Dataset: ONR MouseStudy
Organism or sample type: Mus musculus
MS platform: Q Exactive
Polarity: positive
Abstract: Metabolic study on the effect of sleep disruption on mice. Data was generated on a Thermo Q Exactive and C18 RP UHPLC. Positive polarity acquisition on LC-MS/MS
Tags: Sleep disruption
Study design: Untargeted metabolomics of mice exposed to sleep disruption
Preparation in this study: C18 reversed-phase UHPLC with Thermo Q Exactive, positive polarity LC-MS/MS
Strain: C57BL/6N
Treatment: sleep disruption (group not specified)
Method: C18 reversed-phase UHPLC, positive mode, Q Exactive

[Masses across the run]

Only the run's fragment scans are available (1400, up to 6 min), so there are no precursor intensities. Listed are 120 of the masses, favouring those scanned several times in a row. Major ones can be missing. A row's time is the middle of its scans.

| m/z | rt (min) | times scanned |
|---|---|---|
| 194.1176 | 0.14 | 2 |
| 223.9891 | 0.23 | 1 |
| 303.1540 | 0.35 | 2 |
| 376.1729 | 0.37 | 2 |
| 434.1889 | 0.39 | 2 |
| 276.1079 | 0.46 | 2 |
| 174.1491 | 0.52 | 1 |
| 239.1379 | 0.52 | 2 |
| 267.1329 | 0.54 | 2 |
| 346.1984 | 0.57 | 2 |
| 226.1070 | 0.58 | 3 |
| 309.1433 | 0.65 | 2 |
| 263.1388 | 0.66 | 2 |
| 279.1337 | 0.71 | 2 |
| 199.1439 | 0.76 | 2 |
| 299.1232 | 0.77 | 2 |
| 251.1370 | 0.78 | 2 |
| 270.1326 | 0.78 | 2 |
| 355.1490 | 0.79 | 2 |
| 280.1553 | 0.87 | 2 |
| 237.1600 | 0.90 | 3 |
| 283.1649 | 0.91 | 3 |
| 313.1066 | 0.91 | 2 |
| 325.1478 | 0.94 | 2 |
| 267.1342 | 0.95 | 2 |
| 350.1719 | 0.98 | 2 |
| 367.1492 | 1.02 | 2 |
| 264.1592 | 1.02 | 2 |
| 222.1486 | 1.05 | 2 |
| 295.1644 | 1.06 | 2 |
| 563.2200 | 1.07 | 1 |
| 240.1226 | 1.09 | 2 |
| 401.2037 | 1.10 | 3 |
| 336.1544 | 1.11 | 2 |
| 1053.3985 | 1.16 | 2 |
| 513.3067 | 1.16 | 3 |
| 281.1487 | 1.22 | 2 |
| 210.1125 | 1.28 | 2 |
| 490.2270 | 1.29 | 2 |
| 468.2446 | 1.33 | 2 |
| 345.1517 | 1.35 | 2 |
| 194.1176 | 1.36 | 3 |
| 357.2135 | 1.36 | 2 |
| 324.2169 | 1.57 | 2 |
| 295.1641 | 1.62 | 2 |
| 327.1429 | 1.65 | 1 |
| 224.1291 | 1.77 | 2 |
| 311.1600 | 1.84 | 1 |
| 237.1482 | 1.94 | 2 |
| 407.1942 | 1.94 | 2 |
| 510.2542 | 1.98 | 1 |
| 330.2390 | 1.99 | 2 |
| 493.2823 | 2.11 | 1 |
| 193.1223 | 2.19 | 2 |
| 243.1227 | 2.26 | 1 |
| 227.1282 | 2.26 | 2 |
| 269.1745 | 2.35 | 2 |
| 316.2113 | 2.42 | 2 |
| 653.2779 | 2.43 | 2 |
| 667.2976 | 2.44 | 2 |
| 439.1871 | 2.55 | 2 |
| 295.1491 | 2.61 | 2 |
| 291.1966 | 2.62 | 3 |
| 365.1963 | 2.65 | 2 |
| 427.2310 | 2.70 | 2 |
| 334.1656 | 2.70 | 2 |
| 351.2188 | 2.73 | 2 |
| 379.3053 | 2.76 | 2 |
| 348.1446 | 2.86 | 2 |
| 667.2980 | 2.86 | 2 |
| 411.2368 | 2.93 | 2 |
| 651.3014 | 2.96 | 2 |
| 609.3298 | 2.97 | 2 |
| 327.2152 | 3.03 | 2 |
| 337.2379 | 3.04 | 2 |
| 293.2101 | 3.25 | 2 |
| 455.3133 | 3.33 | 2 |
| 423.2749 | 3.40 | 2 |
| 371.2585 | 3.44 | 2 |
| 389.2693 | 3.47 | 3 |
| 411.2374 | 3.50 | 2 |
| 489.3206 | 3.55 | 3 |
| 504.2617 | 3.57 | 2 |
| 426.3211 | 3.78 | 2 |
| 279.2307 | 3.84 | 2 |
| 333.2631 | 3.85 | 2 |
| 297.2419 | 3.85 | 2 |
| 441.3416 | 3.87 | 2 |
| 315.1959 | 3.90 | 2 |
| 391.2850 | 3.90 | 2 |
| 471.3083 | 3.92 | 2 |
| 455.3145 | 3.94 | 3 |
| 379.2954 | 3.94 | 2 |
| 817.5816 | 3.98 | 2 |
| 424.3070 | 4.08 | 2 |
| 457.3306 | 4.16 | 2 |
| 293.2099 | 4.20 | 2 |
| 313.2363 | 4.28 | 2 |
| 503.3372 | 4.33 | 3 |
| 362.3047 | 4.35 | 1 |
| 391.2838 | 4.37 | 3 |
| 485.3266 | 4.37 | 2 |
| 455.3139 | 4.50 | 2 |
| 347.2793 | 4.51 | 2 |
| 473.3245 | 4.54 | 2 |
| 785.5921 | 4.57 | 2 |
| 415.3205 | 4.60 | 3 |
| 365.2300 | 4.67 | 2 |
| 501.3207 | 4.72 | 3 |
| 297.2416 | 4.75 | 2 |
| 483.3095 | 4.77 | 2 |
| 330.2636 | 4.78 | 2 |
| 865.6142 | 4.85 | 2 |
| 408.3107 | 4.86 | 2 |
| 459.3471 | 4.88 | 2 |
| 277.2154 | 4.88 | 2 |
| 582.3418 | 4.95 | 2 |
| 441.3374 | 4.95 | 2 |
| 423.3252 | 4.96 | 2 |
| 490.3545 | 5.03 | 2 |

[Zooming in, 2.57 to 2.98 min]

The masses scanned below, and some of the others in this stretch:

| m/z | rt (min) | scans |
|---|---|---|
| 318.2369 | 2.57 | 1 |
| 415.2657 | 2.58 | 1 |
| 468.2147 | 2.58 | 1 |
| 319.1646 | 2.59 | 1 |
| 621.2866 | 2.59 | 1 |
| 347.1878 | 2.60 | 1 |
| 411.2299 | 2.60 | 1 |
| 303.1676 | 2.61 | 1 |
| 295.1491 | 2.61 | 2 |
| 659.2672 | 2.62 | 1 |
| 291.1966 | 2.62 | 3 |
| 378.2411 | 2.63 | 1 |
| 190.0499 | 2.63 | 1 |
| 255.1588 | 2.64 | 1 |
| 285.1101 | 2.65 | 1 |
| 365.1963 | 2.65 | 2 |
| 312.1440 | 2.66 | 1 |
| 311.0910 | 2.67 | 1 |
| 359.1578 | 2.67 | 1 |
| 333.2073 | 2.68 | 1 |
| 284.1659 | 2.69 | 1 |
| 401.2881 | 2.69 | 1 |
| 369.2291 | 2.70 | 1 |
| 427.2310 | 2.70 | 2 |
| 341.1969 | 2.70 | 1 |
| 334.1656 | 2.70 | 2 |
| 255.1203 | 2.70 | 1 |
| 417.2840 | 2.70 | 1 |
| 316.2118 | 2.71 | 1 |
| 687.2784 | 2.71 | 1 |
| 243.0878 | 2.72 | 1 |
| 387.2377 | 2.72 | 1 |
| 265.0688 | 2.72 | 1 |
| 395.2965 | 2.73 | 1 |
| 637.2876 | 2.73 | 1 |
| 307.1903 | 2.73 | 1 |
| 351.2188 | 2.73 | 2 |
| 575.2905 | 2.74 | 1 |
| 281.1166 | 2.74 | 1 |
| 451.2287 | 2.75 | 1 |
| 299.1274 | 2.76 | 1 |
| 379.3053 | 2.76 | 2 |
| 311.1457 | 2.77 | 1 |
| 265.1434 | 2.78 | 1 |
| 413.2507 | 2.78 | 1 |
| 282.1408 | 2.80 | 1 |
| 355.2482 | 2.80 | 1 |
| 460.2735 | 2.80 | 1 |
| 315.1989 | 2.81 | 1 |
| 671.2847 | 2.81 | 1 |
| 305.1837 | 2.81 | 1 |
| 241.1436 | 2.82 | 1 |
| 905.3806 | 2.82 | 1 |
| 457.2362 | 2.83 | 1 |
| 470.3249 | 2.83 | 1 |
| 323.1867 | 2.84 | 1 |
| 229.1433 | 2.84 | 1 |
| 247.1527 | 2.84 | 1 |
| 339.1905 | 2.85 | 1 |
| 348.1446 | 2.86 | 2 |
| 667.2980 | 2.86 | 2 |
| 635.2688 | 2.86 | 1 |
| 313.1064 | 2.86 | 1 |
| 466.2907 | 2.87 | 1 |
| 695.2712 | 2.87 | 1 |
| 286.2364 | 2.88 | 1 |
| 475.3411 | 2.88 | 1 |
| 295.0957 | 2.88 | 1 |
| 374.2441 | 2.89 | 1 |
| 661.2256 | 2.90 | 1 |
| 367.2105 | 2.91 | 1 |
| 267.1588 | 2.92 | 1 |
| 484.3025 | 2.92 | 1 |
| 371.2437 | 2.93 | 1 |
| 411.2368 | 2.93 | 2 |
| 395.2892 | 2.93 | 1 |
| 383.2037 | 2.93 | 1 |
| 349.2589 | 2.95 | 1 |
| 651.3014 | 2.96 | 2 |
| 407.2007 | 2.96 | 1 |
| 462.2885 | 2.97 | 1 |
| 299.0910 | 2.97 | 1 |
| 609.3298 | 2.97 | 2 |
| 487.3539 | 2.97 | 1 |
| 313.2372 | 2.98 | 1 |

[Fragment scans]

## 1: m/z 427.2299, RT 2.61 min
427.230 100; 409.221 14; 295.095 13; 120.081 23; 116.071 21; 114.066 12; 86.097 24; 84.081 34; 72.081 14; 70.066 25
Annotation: Losses from the precursor: H2O to 409.221. Low-mass fragments fit 120.081 C8H10N+, 116.071 C5H10NO2+, 86.097 C5H12N+, 84.081 C5H10N+, 72.081 C4H10N+, 70.066 C4H8N+. Formula: undetermined. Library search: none.

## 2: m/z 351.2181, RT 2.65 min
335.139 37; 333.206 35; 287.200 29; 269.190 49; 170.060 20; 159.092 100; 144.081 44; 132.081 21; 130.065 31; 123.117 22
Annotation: Losses from the precursor: H2O to 333.206. Formula candidates: C21H27N4O+, score 0.86. Top candidate: [M+H]+ of C21H26N4O. If C21H27N4O+: assigned ions: 333.206 C21H25N4+, 269.190 C19H25O+, 170.060 C11H8NO+, 159.092 C10H11N2+, 144.081 C10H10N+, 132.081 C9H10N+, 130.065 C9H8N+, 123.117 C9H15+. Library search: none.

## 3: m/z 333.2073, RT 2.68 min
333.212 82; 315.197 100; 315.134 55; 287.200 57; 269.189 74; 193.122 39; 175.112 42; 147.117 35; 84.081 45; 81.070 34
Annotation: Losses from the precursor: H2O to 315.197. Low-mass fragments fit 147.117 C11H15+, 84.081 C5H10N+, 81.070 C6H9+. Formula: undetermined. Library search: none.

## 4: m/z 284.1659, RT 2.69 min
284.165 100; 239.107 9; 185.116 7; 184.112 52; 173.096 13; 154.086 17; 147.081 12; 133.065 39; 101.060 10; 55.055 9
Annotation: Tentative composition C18H22NO2+.
Annotated peaks:
55.055: C4H7+
101.060: C5H9O2+
133.065: C9H9O+
147.081: C10H11O+
154.086: C8H12NO2+
173.096: C12H13O+
184.112: C13H14N+
239.107: C16H15O2+ (C2H7N lost)
284.165: C18H22NO2+ (precursor)

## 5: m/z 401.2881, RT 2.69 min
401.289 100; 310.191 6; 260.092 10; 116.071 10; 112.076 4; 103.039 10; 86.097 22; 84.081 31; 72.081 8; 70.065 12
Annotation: Low-mass fragments fit 116.071 C5H10NO2+, 103.039 C4H7O3+, 86.097 C5H12N+, 84.081 C5H10N+, 72.081 C4H10N+, 70.065 C4H8N+. Formula: undetermined. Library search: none.

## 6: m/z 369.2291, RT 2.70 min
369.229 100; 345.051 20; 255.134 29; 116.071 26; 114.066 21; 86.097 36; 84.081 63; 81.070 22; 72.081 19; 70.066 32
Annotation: Formula candidates: C21H29N4O2+, score 0.73. Top candidate: [M+H]+ of C21H28N4O2. If C21H29N4O2+: assigned ions: 116.071 C5H10NO2+, 114.066 C4H8N3O+, 86.097 C5H12N+, 84.081 C5H10N+, 81.070 C6H9+, 72.081 C4H10N+, 70.066 C4H8N+. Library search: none.

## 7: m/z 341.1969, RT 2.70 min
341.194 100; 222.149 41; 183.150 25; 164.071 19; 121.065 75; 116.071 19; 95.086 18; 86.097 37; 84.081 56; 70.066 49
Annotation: Low-mass fragments fit 116.071 C5H10NO2+, 95.086 C7H11+, 86.097 C5H12N+, 84.081 C5H10N+, 70.066 C4H8N+. Formula candidates: C19H25N4O2+, score 0.49. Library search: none.

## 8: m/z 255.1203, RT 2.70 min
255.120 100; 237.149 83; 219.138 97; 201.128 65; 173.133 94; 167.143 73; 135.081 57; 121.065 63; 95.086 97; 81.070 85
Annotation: Low-mass fragments fit 95.086 C7H11+, 81.070 C6H9+. Formula: undetermined. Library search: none.

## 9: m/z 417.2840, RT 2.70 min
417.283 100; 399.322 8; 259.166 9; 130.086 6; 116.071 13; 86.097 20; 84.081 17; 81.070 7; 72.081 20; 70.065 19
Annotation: Low-mass fragments fit 116.071 C5H10NO2+, 86.097 C5H12N+, 84.081 C5H10N+, 81.070 C6H9+, 72.081 C4H10N+, 70.065 C4H8N+. Formula: undetermined. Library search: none.

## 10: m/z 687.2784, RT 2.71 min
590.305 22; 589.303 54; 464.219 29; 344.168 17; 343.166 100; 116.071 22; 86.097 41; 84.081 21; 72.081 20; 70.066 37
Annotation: Losses from the precursor: H3PO4 to 589.303. Low-mass fragments fit 116.071 C5H10NO2+, 86.097 C5H12N+, 84.081 C5H10N+, 72.081 C4H10N+, 70.066 C4H8N+. Formula: undetermined. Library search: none.

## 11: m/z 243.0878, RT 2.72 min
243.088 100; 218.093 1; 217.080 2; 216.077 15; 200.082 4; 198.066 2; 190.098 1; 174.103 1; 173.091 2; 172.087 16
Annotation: Level 2: lumichrome | C12H10N4O2 | [M+H]+ | Cc1cc2nc3[nH]c(=O)[nH]c(=O)c3nc2cc1C. Belongs to Organoheterocyclic compounds > Pteridines and derivatives.
Annotated peaks:
172.087: C10H10N3+ (C2HNO2 lost)
198.066: C11H8N3O+ (CH3NO lost)
200.082: C11H10N3O+ (HNCO lost)
216.077: C11H10N3O2+ (HCN lost)
243.088: C12H11N4O2+ (precursor)

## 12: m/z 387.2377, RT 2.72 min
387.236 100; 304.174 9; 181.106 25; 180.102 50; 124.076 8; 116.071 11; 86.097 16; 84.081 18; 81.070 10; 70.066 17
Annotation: Low-mass fragments fit 116.071 C5H10NO2+, 86.097 C5H12N+, 84.081 C5H10N+, 81.070 C6H9+, 70.066 C4H8N+. Formula: undetermined. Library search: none.

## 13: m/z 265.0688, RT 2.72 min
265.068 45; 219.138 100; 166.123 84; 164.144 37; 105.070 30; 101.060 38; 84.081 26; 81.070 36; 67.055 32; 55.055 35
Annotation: Comes out with scan 11, and together they fit one molecule, C12H10N4O2, as [M+H]+ there and [M+Na]+ here. That would make the ion C12H10N4NaO2+.

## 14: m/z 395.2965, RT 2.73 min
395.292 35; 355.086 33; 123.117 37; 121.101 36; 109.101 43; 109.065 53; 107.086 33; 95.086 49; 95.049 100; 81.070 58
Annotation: Low-mass fragments fit 123.117 C9H15+, 109.101 C8H13+, 107.086 C8H11+, 95.086 C7H11+, 81.070 C6H9+. Formula: undetermined. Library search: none.

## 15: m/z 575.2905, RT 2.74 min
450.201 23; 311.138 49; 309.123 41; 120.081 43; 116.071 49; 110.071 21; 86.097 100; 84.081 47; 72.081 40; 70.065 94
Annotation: Low-mass fragments fit 120.081 C8H10N+, 116.071 C5H10NO2+, 86.097 C5H12N+, 84.081 C5H10N+, 72.081 C4H10N+, 70.065 C4H8N+. Formula: undetermined. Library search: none.

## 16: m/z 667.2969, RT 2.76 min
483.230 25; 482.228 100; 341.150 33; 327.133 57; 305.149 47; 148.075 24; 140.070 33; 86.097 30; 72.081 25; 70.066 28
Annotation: Ion C34H43N4O10+, likely [M+H]+ of C34H42N4O10; structure open.
Chance of each structure for C34H42N4O10 [M+H]+:
12% Cc1c(C=O)[nH]c(Cc2[nH]c3c(c2C)C(=O)C(C(=O)O)C3c2[nH]c(CC3NC(=O)C(C(O)CO)C3C)c(C)c2CCC(=O)O)c1CCO (in silico)
4% COC(=O)C1C(=O)C2=C(C)C(CC3NC(=O)C(C)=C3CCO)=NC2C1c1[nH]c(CC2NC(=O)C(C(O)CO)=C2C)c(C)c1CCC(=O)O
84% not listed
Annotated peaks:
70.066: C4H8N+
72.081: C4H10N+
86.097: C5H12N+
140.070: C7H10NO2+
148.075: C9H10NO+
305.149: C16H21N2O4+
327.133: C18H19N2O4+
341.150: C19H21N2O4+
482.228: C26H32N3O6+

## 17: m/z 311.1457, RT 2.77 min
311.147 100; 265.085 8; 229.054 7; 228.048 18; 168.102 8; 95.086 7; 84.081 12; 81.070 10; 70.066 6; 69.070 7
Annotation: Low-mass fragments fit 95.086 C7H11+, 84.081 C5H10N+, 81.070 C6H9+, 70.066 C4H8N+, 69.070 C5H9+. Formula: undetermined. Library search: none.

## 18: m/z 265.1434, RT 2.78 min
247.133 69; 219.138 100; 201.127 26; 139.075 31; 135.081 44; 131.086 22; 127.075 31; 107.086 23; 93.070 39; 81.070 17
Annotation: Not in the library, but it fragments like a known compound (CC(C(=O)O)=C1CCC2(C)CCC(O)C(C)C2C1=O) offset by -2.0157 = -H2. Ion C15H21O4+, neutral C15H20O4. The scaffold is a hypothesis.
Annotated peaks:
81.070: C6H9+
93.070: C7H9+
107.086: C8H11+
131.086: C10H11+
135.081: C9H11O+
201.127: C14H17O+ (CH2O2 + H2O lost)
219.138: C14H19O2+ (CH2O2 lost)
247.133: C15H19O3+ (H2O lost)

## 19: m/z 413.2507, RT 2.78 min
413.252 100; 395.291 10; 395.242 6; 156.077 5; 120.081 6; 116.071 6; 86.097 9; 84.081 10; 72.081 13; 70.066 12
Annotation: Losses from the precursor: H2O to 395.242. Low-mass fragments fit 120.081 C8H10N+, 116.071 C5H10NO2+, 86.097 C5H12N+, 84.081 C5H10N+, 72.081 C4H10N+, 70.066 C4H8N+. Formula: undetermined. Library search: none.

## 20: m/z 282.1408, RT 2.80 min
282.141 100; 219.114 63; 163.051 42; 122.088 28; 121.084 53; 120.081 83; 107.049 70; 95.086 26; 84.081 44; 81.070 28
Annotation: Low-mass fragments fit 95.086 C7H11+, 84.081 C5H10N+, 81.070 C6H9+. Formula: undetermined. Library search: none.

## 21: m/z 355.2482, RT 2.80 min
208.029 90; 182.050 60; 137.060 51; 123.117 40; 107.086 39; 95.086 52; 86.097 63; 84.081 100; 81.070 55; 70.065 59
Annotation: Low-mass fragments fit 123.117 C9H15+, 107.086 C8H11+, 95.086 C7H11+, 86.097 C5H12N+, 84.081 C5H10N+, 81.070 C6H9+, 70.065 C4H8N+. Formula: undetermined. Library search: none.

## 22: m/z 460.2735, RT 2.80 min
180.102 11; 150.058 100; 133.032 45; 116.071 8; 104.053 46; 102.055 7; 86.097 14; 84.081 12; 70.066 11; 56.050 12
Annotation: Ion C23H42NO6S+, likely [M+H]+ of C23H41NO6S; structure open. Likely class: Carboxylic acids and derivatives.
Annotated peaks:
56.050: C3H6N+
70.066: C4H8N+
84.081: C5H10N+
86.097: C5H12N+
102.055: C4H8NO2+
104.053: C4H10NS+
116.071: C5H10NO2+
133.032: C5H9O2S+
150.058: C5H12NO2S+
180.102: C10H14NO2+

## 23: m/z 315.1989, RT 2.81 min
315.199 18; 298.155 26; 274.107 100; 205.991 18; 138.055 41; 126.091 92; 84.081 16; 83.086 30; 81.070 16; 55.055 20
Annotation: Low-mass fragments fit 84.081 C5H10N+, 83.086 C6H11+, 81.070 C6H9+, 55.055 C4H7+. Formula: undetermined. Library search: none.

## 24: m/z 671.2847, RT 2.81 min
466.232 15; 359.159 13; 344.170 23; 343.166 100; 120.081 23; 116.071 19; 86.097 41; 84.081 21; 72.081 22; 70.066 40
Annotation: Low-mass fragments fit 120.081 C8H10N+, 116.071 C5H10NO2+, 86.097 C5H12N+, 84.081 C5H10N+, 72.081 C4H10N+, 70.066 C4H8N+. Formula: undetermined. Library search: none.

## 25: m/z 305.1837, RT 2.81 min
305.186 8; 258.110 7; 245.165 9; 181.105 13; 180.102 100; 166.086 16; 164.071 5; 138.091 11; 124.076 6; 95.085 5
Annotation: Composition C17H25N2O3+; not identified further.
Annotated peaks:
95.085: C7H11+
124.076: C7H10NO+
138.091: C8H12NO+
164.071: C9H10NO2+
166.086: C9H12NO2+
180.102: C10H14NO2+
245.165: C15H21N2O+ (C2H4O2 lost)
305.186: C17H25N2O3+ (precursor)

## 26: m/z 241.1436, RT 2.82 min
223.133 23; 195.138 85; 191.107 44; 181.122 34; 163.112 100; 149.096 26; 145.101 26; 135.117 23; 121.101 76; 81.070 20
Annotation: Losses from the precursor: H2O to 223.133, CH2O2 to 195.138, C2H4O2 to 181.122. Low-mass fragments fit 135.117 C10H15+, 81.070 C6H9+. Formula: undetermined. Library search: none.

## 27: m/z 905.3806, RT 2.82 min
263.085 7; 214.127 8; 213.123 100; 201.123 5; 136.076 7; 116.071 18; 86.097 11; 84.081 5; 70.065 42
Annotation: Low-mass fragments fit 116.071 C5H10NO2+, 86.097 C5H12N+, 84.081 C5H10N+, 70.065 C4H8N+. Formula: undetermined. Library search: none.

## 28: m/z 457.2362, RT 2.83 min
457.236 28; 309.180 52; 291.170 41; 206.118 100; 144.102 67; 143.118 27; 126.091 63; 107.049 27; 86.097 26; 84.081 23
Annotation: Tentative composition C25H33N2O6+.
Chance of each structure for C25H32N2O6 [M+H]+:
12% O=C(O)CCCN(CCCNC(=O)CCc1ccc(O)cc1)C(=O)CCc1ccc(O)cc1 (in silico)
88% not listed
Annotated peaks:
84.081: C5H10N+
86.097: C5H12N+
107.049: C7H7O+
126.091: C7H12NO+
143.118: C7H15N2O+
144.102: C7H14NO2+
206.118: C12H16NO2+
291.170: C16H23N2O3+
309.180: C16H25N2O4+
457.236: C25H33N2O6+ (precursor)

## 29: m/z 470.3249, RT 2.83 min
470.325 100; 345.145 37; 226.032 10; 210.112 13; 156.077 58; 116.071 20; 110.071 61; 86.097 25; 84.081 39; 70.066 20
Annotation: Low-mass fragments fit 116.071 C5H10NO2+, 86.097 C5H12N+, 84.081 C5H10N+, 70.066 C4H8N+. Formula candidates: C24H44N3O6+, score 0.14. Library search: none.

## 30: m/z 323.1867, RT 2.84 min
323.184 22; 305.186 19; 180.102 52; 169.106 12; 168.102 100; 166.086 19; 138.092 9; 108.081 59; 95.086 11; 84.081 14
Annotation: Low-mass fragments fit 108.081 C7H10N+, 95.086 C7H11+, 84.081 C5H10N+. Formula: undetermined. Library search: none.

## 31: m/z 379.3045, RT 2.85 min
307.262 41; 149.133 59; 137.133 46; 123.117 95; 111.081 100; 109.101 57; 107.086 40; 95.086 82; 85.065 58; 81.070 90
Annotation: Low-mass fragments fit 149.133 C11H17+, 137.133 C10H17+, 123.117 C9H15+, 109.101 C8H13+, 107.086 C8H11+, 95.086 C7H11+, 81.070 C6H9+. Formula: undetermined. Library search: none.

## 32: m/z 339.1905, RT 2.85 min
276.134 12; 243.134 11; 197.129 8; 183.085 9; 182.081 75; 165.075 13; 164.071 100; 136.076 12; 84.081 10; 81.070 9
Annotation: Low-mass fragments fit 84.081 C5H10N+, 81.070 C6H9+. Formula candidates: C17H27N2O5+, score 0.29. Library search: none.

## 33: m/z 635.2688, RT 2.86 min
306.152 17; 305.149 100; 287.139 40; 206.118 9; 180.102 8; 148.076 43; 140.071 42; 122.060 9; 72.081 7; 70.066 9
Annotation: Ion C33H39N4O9+, likely [M+H]+ of C33H38N4O9; structure open.
Annotated peaks:
70.066: C4H8N+
72.081: C4H10N+
122.060: C7H8NO+
140.071: C7H10NO2+
148.076: C9H10NO+
180.102: C10H14NO2+
206.118: C12H16NO2+
287.139: C16H19N2O3+
305.149: C16H21N2O4+

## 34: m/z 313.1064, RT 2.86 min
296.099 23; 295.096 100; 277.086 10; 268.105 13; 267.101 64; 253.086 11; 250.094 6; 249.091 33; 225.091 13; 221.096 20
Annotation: Ion C18H17O5+, likely [M+H]+ of C18H16O5; structure open.
Annotated peaks:
221.096: C16H13O+ (C2H4O4 lost)
225.091: C15H13O2+ (C3H4O3 lost)
249.091: C17H13O2+ (CH2O2 + H2O lost)
253.086: C16H13O3+ (C2H4O2 lost)
267.101: C17H15O3+ (CH2O2 lost)
277.086: C18H13O3+ (2 H2O lost)
295.096: C18H15O4+ (H2O lost)

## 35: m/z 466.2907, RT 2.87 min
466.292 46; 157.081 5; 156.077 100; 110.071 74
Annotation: Tentative composition C24H40N3O6+. Likely class: Carboxylic acids and derivatives.
Annotated peaks:
110.071: C5H8N3+
156.077: C6H10N3O2+
466.292: C24H40N3O6+ (precursor)

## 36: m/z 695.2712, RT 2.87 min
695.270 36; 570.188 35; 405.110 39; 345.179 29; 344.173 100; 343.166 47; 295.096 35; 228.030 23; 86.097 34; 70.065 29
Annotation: Low-mass fragments fit 86.097 C5H12N+, 70.065 C4H8N+. Formula: undetermined. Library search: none.

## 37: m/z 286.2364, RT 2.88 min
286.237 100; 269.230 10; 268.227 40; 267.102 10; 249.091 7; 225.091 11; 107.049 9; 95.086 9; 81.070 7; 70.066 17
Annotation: Tentative composition C16H32NO3+.
Annotated peaks:
70.066: C4H8N+
81.070: C6H9+
95.086: C7H11+
107.049: C7H7O+
268.227: C16H30NO2+ (H2O lost)
286.237: C16H32NO3+ (precursor)

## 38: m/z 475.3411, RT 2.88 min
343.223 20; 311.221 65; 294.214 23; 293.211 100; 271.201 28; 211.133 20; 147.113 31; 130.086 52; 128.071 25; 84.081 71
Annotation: Tentative composition C24H47N2O7+.
Annotated peaks:
84.081: C5H10N+
128.071: C6H10NO2+
130.086: C6H12NO2+
147.113: C6H15N2O2+
211.133: C12H19O3+
271.201: C14H27N2O3+
311.221: C18H31O4+
343.223: C17H31N2O5+

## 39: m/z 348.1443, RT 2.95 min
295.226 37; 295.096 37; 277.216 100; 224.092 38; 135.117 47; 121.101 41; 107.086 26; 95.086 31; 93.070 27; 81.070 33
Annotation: Tentative composition C18H22NO6+.
Annotated peaks:
81.070: C6H9+
93.070: C7H9+
95.086: C7H11+
107.086: C8H11+
135.117: C10H15+
224.092: C11H14NO4+
295.096: C18H15O4+ (2 H2O + NH3 lost)

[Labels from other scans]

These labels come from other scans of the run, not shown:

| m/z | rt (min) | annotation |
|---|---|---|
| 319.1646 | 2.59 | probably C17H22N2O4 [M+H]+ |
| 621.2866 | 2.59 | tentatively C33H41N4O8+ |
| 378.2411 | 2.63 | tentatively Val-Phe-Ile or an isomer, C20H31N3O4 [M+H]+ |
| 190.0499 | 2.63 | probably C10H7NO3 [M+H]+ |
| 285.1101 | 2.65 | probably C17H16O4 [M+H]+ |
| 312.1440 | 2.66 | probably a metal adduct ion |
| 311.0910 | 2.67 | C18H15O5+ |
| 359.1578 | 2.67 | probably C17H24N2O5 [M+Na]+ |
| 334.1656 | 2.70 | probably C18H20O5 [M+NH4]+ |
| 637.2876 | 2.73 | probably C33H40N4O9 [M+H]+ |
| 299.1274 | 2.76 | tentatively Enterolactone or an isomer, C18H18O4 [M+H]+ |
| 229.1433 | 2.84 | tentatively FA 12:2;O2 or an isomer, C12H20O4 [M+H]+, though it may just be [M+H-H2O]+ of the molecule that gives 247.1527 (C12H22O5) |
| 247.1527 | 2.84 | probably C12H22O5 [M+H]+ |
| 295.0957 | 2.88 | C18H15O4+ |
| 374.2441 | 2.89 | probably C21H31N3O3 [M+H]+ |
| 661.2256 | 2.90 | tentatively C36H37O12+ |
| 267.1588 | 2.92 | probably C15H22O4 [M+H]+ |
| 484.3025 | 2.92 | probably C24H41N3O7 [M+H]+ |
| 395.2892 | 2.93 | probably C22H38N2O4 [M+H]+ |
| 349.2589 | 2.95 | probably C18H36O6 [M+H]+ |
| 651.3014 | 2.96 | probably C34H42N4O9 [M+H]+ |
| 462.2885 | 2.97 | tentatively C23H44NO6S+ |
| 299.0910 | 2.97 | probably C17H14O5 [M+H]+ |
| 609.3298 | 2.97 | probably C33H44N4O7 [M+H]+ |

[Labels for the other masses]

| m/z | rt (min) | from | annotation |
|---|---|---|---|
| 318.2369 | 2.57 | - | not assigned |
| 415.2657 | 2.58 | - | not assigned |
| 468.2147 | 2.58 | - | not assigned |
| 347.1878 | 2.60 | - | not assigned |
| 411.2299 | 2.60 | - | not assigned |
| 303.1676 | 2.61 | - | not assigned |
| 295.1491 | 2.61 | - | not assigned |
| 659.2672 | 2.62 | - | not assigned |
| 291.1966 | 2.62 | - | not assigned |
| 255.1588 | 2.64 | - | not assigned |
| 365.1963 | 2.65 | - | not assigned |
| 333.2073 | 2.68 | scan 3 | not assigned |
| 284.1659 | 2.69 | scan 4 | tentatively C18H22NO2+ |
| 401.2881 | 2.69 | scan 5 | not assigned |
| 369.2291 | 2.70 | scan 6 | not assigned |
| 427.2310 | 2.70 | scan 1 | not assigned |
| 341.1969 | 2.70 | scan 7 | not assigned |
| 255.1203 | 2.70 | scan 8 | not assigned |
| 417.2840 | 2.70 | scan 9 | not assigned |
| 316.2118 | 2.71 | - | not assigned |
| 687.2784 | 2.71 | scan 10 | not assigned |
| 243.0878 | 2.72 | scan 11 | putatively lumichrome, C12H10N4O2 [M+H]+ |
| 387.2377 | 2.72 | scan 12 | not assigned |
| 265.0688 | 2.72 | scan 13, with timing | probably [M+Na]+ of the molecule that gives 243.0878 (putatively lumichrome) |
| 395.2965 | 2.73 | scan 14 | not assigned |
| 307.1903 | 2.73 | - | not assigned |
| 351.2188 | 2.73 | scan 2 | not assigned |
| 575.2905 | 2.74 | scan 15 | not assigned |
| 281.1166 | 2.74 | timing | probably [M+H-H2O]+ of the molecule that gives 299.1274 (tentatively Enterolactone or an isomer) |
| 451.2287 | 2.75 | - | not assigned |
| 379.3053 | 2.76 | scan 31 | not assigned |
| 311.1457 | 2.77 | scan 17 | not assigned |
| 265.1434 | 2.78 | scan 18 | C15H21O4+ |
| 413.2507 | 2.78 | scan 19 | not assigned |
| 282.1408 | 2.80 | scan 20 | not assigned |
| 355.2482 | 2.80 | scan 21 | not assigned |
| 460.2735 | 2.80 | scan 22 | probably C23H41NO6S [M+H]+ |
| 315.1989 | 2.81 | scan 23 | not assigned |
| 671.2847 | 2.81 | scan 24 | not assigned |
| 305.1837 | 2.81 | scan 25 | C17H25N2O3+ |
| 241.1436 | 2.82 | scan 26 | not assigned |
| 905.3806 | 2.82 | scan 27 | not assigned |
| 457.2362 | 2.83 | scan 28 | tentatively C25H33N2O6+ |
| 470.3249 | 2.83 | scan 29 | not assigned |
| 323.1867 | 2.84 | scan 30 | not assigned |
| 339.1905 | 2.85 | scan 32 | not assigned |
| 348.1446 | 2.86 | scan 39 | tentatively C18H22NO6+ |
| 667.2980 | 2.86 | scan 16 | probably C34H42N4O10 [M+H]+ |
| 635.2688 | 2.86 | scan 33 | probably C33H38N4O9 [M+H]+ |
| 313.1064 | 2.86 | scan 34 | probably C18H16O5 [M+H]+ |
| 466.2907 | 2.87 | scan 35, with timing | probably [M+H-H2O]+ of the molecule that gives 484.3025 (C24H41N3O7) |
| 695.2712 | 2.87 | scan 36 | not assigned |
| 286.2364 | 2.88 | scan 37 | tentatively C16H32NO3+ |
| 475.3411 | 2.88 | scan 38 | tentatively C24H47N2O7+ |
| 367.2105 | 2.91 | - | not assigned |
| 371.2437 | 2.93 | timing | probably [M+Na]+ of the molecule that gives 349.2589 (C18H36O6) |
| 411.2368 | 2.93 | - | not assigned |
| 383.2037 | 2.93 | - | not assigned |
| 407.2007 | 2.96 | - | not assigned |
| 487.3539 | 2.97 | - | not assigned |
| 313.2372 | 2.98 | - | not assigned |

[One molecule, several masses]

- At 2.72 min, 2 masses probably come from one molecule, putatively lumichrome (C12H10N4O2): 243.0878 [M+H]+ and 265.0688 [M+Na]+.
- At 2.76 min, 2 masses probably come from one molecule, tentatively Enterolactone or an isomer (C18H18O4): 299.1274 [M+H]+ and 281.1166 [M+H-H2O]+.
- At 2.92 min, 2 masses probably come from one molecule, C24H41N3O7: 484.3025 [M+H]+ and 466.2907 [M+H-H2O]+.
- At 2.95 min, 2 masses probably come from one molecule, C18H36O6: 349.2589 [M+H]+ and 371.2437 [M+Na]+.